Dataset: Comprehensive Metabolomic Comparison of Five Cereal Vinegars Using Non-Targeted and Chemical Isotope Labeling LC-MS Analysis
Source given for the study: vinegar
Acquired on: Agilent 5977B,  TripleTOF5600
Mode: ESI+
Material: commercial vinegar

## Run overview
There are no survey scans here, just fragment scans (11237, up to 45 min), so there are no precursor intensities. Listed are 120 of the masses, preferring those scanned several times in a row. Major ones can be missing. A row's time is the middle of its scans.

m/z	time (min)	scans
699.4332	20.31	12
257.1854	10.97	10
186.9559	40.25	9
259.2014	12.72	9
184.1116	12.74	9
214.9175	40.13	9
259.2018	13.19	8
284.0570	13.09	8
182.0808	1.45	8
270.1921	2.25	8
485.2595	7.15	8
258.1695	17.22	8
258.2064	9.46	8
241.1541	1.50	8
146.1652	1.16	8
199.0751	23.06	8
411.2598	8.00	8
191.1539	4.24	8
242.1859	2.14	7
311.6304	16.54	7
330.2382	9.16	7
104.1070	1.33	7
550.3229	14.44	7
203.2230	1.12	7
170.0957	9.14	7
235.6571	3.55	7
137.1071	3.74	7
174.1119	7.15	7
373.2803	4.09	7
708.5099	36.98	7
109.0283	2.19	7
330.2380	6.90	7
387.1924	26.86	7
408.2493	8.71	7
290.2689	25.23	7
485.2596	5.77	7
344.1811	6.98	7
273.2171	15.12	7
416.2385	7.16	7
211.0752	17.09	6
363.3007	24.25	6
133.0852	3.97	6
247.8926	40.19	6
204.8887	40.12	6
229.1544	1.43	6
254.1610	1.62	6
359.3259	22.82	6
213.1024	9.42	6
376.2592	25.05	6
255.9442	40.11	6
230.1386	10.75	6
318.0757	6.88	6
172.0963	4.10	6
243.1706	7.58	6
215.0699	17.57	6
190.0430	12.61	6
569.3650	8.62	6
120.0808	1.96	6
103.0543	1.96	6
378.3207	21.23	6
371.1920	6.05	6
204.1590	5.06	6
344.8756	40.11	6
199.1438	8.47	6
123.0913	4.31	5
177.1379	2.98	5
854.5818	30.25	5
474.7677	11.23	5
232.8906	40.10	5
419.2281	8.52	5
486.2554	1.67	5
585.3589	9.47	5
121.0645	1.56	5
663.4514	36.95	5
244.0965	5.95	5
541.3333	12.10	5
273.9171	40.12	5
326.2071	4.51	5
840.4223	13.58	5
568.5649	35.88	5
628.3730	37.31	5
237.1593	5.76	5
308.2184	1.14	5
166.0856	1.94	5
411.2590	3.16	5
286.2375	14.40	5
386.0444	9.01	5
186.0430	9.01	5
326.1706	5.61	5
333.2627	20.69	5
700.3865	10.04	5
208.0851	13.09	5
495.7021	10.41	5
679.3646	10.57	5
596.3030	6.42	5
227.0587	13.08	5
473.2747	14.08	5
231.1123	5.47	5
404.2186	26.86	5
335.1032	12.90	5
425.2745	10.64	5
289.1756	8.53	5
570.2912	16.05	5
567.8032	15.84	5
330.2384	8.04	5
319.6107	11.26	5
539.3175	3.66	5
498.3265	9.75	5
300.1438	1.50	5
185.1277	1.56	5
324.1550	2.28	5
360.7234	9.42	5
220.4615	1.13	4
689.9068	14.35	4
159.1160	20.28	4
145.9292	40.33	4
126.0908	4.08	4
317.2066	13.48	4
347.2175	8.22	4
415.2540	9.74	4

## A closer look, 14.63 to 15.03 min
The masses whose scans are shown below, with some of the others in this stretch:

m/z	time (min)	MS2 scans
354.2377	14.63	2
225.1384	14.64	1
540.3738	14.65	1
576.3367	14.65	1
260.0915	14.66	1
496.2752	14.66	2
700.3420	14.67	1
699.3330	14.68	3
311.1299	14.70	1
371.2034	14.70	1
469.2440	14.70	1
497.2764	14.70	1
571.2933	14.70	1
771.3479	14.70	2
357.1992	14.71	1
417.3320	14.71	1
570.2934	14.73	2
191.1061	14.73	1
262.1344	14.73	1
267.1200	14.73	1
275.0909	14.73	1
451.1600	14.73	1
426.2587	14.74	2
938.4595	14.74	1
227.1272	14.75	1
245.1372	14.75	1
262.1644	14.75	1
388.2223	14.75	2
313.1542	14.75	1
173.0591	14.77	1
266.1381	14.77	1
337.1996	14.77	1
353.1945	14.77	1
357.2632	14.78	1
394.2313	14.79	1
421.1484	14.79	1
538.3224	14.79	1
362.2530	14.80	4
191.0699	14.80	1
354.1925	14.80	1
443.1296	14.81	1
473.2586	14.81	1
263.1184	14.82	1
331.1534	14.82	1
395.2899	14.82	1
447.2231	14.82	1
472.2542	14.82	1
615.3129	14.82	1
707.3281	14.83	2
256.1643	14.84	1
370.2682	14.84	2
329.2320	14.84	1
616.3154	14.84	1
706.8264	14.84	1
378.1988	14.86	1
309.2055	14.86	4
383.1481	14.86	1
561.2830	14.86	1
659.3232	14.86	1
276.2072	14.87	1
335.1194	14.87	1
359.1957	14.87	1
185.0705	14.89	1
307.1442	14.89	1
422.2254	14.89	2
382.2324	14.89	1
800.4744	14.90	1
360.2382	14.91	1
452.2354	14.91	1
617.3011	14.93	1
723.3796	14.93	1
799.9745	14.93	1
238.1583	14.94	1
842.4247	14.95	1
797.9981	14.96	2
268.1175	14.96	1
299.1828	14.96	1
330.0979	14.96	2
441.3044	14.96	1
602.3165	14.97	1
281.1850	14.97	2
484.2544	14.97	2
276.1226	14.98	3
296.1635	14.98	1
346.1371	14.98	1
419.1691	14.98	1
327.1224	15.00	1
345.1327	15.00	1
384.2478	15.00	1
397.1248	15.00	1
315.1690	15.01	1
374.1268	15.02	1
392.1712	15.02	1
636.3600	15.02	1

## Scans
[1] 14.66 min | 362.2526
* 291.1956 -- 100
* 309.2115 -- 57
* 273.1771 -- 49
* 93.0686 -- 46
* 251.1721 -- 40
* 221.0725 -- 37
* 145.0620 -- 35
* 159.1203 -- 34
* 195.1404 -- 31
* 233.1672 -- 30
Ion formula probably C18H36NO6+. This spectrum alone may not be enough to confirm it. Some main peaks are unassigned, so the spectrum may be mixed.

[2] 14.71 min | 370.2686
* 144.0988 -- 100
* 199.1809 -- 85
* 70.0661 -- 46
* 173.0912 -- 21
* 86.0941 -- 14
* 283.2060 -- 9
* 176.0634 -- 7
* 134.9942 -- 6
Peaks explained: 199.1809 C11H23N2O+, 70.0661 C4H8N+. C19H36N3O4+; most likely C19H35N3O4 as [M+H]+. No structure assigned.

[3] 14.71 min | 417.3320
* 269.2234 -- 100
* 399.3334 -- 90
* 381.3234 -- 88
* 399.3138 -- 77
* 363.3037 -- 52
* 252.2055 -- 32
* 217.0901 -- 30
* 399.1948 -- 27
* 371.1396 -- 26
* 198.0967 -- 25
Mass differences fit 3 H2O to 363.3037.

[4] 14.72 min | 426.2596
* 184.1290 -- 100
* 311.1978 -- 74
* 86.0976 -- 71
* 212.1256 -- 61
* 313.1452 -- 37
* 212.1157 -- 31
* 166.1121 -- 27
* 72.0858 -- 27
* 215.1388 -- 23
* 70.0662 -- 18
Ion formula probably C21H36N3O6+. This scan alone may not settle the call.

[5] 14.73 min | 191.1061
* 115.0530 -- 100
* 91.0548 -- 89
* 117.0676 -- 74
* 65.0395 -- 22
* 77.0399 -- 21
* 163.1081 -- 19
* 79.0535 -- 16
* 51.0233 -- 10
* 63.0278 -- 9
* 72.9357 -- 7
Ion formula probably C12H15O2+. This ion alone may not settle the call.

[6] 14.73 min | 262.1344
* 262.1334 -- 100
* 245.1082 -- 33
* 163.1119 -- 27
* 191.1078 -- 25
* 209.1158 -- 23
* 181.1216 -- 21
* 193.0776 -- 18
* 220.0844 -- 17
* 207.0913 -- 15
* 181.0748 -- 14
Probably not a sample metabolite as such: calcium adduct ion, CaC13H22N2O+.

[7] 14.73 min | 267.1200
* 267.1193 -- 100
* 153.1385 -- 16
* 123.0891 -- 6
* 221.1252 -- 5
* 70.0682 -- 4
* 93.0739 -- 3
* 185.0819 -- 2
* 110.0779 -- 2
Ion formula C12H20NaO5+; adduct and structure open. This ion alone may not settle the call.

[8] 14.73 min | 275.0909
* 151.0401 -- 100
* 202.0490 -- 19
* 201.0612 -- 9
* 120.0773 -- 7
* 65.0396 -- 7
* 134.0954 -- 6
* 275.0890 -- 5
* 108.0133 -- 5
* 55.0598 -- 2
Ion formula probably C15H15O5+.
Candidates for C15H14O5 [M+H]+, with the chance of each:
2,2`-Dihydroxy-4,4`-dimethoxybenzophenone, COc1ccc(C(=O)c2ccc(OC)cc2O)c(O)c1 0.44
Guaiacol Carbonate, COc1ccccc1OC(=O)Oc1ccccc1OC 0.04
(4-methoxyphenyl) 4-hydroxy-3-methoxybenzoate, COc1ccc(OC(=O)c2ccc(O)c(OC)c2)cc1 0.03
something else 0.49

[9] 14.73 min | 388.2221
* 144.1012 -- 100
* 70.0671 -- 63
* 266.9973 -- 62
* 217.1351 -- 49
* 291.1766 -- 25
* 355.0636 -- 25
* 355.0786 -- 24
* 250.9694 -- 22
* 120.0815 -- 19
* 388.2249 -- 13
Fragment formulas: 217.1351 C13H17N2O+, 144.1012 C7H14NO2+, 120.0815 C8H10N+. C21H30N3O4+; most likely C21H29N3O4 as [M+H]+. No structure assigned. Some main peaks are unassigned, so the spectrum may be mixed.

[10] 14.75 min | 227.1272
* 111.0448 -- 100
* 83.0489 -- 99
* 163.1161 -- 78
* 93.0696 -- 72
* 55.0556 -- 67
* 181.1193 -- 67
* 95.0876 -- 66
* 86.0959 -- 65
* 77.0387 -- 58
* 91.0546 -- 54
Low-mass fragments fit 111.0448 C6H7O2+, 93.0696 C7H9+, 91.0546 C7H7+, 86.0959 C5H12N+, 77.0387 C6H5+. Possible markers: 91.0546 (benzyl or tropylium), 86.0959 (leucine or isoleucine immonium).

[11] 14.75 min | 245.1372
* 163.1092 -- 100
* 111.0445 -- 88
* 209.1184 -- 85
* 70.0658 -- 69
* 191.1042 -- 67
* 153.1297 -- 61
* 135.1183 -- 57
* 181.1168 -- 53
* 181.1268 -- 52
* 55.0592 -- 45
Low-mass fragments fit 70.0658 C4H8N+. Possible markers: 70.0658 (proline immonium).

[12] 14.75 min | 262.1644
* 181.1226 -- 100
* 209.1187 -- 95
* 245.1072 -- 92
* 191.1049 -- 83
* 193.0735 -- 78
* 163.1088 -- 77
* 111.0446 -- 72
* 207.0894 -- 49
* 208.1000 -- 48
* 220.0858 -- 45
Ion formula C12H24NO5+; adduct and structure open. This ion alone may not settle the call.

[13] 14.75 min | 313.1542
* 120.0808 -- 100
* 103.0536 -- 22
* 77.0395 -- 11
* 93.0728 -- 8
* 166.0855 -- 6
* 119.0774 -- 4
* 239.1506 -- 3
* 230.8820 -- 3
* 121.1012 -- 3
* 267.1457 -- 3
Marker ions: 120.0808 phenylalanine immonium. [M+H]+, C18H20N2O3, NC(Cc1ccccc1)C(=O)NC(Cc1ccccc1)C(=O)O, Phe-Phe [level 2]. Compound class: Carboxylic acids and derivatives.

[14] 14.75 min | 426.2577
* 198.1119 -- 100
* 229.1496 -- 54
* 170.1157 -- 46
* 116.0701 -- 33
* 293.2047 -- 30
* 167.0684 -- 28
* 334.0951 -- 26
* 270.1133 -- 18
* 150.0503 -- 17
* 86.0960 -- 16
Ion formula probably C21H36N3O6+. This scan alone may not settle the call.

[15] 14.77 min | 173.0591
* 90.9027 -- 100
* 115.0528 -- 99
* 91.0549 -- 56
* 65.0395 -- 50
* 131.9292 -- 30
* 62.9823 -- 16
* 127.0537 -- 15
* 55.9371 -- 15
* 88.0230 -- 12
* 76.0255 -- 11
Mass differences fit CH2O2 to 127.0537. Ion formula probably C11H9O2+. This ion alone may not settle the call.

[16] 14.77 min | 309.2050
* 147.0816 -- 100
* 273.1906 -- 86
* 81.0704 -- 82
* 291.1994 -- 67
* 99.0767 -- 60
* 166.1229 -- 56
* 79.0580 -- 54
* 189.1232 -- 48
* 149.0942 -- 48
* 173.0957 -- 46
Fragments: 147.0816 C10H11O+, 81.0704 C6H9+. Ion formula probably C18H29O4+. Some main peaks are unassigned, so the spectrum may be mixed.

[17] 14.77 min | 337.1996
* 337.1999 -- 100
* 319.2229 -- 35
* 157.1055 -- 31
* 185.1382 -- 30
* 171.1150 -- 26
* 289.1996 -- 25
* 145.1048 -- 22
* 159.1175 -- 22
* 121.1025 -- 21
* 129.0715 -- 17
Fragment formulas: 159.1175 C12H15+, 121.1025 C9H13+. Ion formula probably C19H29O5+.

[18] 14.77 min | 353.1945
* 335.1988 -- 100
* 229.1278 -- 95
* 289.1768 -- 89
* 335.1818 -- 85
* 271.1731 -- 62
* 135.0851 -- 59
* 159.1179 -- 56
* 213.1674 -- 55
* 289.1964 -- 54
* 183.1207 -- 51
Ion formula probably C19H29O6+. Some main peaks are unassigned, so the spectrum may be mixed.

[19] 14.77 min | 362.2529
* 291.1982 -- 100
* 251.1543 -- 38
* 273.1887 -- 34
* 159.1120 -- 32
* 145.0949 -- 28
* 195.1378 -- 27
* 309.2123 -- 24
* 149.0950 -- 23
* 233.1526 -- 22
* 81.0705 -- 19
Peaks explained: 233.1526 C15H21O2+, 195.1378 C12H19O2+, 81.0705 C6H9+. Ion formula probably C18H36NO6+.

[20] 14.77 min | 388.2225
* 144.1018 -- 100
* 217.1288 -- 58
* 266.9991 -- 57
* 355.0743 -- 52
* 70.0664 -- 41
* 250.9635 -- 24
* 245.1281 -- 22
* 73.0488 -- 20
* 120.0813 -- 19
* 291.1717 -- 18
Assigned product ions: 245.1281 C14H17N2O2+, 144.1018 C7H14NO2+, 70.0664 C4H8N+. C21H30N3O4+; most likely C21H29N3O4 as [M+H]+. No structure assigned.

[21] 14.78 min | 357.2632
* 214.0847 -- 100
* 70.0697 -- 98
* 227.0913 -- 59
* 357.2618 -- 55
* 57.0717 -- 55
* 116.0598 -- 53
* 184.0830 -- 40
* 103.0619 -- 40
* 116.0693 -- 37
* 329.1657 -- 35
Unknown.

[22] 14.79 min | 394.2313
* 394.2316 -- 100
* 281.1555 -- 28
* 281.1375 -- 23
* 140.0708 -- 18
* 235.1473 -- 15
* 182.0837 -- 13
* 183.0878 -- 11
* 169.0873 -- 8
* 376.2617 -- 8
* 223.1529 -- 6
Ion formula probably C18H33N3NaO5+. This scan alone may not settle the call.

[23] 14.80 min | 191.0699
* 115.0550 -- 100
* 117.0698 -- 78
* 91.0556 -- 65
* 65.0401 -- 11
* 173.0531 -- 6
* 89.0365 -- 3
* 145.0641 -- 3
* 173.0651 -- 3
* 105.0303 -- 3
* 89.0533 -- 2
Ion formula C11H11O3+; adduct and structure open. This ion alone may not settle the call.

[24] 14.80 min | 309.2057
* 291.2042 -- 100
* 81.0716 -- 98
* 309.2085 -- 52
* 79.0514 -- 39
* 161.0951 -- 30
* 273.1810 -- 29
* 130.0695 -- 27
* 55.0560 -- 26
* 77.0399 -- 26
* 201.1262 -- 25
Ion formula probably C18H29O4+. Some main peaks are unassigned, so the spectrum may be mixed.

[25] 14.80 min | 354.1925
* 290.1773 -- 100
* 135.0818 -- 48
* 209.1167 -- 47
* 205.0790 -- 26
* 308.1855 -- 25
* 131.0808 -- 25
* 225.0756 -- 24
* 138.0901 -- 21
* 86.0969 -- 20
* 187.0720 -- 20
Mass differences fit CH2O2 + H2O to 290.1773. Low-mass fragments fit 131.0808 C5H11N2O2+, 86.0969 C5H12N+. Possible markers: 86.0969 (leucine or isoleucine immonium).

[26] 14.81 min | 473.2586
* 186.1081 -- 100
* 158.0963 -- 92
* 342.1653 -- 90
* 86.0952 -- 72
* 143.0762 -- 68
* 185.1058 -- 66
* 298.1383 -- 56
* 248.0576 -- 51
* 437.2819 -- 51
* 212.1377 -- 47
Mass differences fit HCl to 437.2819. Low-mass fragments fit 158.0963 C11H12N+.

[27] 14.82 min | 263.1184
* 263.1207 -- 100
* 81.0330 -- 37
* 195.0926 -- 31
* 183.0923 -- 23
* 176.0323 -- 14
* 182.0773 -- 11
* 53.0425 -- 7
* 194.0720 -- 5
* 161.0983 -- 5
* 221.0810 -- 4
Candidate ion formulas, none certain: C17H15N2O+ 0.49.

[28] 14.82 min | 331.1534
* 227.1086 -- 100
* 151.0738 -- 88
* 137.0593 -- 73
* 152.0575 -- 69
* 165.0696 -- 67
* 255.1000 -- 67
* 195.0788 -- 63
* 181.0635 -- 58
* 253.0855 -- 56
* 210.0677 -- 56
Assigned ions: 227.1086 C15H15O2+, 165.0696 C13H9+, 137.0593 C8H9O2+. Ion formula C19H23O5+; adduct and structure open.

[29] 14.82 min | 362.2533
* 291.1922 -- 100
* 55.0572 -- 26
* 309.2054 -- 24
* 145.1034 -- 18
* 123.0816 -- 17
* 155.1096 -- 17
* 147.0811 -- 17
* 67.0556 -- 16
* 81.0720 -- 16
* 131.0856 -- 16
Low-mass fragments fit 131.0856 C10H11+, 123.0816 C8H11O+.

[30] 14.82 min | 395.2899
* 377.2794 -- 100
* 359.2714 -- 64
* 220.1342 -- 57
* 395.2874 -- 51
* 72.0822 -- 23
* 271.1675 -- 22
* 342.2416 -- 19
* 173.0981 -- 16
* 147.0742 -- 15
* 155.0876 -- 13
Mass differences fit H2O to 377.2794, 2 H2O to 359.2714. Candidate ion formulas, none certain: C22H39N2O4+ 0.93. The first would be C22H38N2O4 as [M+H]+. Assuming C22H39N2O4+: assigned product ions: 377.2794 C22H37N2O3+, 359.2714 C22H35N2O2+.

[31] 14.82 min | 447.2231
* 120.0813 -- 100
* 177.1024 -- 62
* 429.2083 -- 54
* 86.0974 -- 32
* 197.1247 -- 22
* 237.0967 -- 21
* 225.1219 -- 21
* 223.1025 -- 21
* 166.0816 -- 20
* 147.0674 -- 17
Assigned ions: 197.1247 C5H17N4O4+, 177.1024 C10H13N2O+, 166.0816 C4H12N3O4+, 147.0674 C7H7N4+, 120.0813 C8H10N+, 86.0974 C5H12N+. Ion formula probably C22H31N4O6+.

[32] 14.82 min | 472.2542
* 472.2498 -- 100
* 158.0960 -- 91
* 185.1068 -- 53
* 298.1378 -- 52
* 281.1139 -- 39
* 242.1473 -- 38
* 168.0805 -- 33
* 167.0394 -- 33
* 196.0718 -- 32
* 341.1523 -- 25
Low-mass fragments fit 158.0960 C11H12N+.

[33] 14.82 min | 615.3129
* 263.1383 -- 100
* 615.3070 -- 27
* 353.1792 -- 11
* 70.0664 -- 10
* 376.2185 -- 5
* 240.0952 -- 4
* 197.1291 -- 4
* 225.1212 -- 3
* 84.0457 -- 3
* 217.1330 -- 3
Peaks explained: 376.2185 C15H30N5O6+, 353.1792 C11H25N6O7+. C30H43N6O8+; most likely C30H42N6O8 as [M+H]+. No structure assigned.

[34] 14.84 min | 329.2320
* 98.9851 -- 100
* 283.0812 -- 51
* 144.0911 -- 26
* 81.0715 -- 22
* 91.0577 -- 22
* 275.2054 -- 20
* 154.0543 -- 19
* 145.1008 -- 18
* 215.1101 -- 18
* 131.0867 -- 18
Low-mass fragments fit 131.0867 C10H11+.

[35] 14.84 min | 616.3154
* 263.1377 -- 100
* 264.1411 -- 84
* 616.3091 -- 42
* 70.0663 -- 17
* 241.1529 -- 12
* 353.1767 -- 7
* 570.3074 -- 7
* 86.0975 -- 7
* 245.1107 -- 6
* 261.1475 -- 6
C30H43N6O8+; most likely C30H42N6O8 as [M+H]+. No structure assigned. The selected precursor is its M+1 isotope peak.

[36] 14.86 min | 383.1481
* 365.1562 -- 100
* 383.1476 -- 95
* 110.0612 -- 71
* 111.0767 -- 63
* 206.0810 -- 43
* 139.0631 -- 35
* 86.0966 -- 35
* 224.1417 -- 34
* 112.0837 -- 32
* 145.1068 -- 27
Low-mass fragments fit 110.0612 C6H8NO+, 86.0966 C5H12N+. Possible markers: 86.0966 (leucine or isoleucine immonium).

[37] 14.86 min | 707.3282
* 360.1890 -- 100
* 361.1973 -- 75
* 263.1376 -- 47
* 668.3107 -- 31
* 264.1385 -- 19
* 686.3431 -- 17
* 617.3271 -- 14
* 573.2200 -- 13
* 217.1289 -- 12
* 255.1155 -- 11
Unassigned.

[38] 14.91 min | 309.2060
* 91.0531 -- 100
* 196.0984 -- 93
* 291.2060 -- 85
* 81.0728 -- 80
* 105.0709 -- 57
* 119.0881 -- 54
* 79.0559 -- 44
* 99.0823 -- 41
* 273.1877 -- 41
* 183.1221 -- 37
Ion formula probably C18H29O4+. This scan alone may not settle the call.

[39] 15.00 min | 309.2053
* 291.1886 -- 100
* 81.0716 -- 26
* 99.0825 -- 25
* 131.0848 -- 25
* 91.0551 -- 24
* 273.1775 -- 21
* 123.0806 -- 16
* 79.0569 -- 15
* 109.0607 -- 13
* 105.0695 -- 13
C18H29O4+; most likely C18H28O4 as [M+H]+. No structure assigned. Some main peaks are unassigned, so the spectrum may be mixed.

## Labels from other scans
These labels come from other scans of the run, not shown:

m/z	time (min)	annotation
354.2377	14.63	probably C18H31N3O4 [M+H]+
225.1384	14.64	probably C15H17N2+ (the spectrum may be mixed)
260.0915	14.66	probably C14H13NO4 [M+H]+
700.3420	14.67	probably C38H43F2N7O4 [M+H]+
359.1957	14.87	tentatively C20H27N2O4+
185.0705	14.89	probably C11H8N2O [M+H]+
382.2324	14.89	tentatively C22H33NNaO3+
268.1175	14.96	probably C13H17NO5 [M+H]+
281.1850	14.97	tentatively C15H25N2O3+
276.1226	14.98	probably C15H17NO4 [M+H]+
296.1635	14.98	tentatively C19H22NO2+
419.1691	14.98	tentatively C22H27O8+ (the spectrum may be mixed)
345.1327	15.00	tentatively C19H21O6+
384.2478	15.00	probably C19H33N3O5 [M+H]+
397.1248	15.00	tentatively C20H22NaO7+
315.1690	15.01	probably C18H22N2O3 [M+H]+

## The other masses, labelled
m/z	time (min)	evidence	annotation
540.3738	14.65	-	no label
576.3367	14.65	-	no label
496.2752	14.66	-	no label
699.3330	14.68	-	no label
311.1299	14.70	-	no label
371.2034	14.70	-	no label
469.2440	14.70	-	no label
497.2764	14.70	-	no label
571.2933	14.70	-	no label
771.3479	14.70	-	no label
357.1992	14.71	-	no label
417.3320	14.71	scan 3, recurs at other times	no label (perhaps background, or a peak's tail)
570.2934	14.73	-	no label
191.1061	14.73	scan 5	tentatively C12H15O2+
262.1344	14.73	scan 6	probably a calcium adduct ion
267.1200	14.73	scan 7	probably C12H20NaO5+
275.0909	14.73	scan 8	tentatively C15H15O5+
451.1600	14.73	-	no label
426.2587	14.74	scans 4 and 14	tentatively C21H36N3O6+
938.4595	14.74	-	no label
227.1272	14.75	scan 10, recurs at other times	no label (perhaps background, or a peak's tail)
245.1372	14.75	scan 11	no label
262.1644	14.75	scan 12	probably C12H24NO5+
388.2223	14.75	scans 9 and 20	probably C21H29N3O4 [M+H]+ (the spectrum may be mixed)
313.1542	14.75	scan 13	putatively Phe-Phe, C18H20N2O3 [M+H]+
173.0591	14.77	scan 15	tentatively C11H9O2+
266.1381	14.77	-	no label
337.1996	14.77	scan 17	tentatively C19H29O5+
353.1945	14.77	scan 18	tentatively C19H29O6+ (the spectrum may be mixed)
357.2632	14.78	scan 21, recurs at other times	no label (perhaps background, or a peak's tail)
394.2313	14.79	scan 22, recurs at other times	tentatively C18H33N3NaO5+ (perhaps background, or a peak's tail)
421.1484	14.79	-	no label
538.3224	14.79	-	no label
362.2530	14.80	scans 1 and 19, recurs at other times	tentatively C18H36NO6+ (the spectrum may be mixed) (perhaps background, or a peak's tail)
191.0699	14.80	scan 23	probably C11H11O3+
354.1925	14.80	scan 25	no label
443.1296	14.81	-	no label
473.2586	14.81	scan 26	no label
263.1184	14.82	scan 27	no label
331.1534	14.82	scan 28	probably C19H23O5+
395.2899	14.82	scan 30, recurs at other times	no label (perhaps background, or a peak's tail)
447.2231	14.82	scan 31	tentatively C22H31N4O6+
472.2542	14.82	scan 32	no label
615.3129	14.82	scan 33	probably C30H42N6O8 [M+H]+
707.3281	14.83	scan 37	no label
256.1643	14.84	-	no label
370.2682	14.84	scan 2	probably C19H35N3O4 [M+H]+
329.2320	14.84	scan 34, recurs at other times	no label (perhaps background, or a peak's tail)
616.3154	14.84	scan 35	perhaps an isotope peak of C30H43N6O8+
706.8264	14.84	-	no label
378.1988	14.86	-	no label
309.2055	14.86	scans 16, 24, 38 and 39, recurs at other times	probably C18H28O4 [M+H]+ (the spectrum may be mixed) (perhaps background, or a peak's tail)
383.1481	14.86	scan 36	no label
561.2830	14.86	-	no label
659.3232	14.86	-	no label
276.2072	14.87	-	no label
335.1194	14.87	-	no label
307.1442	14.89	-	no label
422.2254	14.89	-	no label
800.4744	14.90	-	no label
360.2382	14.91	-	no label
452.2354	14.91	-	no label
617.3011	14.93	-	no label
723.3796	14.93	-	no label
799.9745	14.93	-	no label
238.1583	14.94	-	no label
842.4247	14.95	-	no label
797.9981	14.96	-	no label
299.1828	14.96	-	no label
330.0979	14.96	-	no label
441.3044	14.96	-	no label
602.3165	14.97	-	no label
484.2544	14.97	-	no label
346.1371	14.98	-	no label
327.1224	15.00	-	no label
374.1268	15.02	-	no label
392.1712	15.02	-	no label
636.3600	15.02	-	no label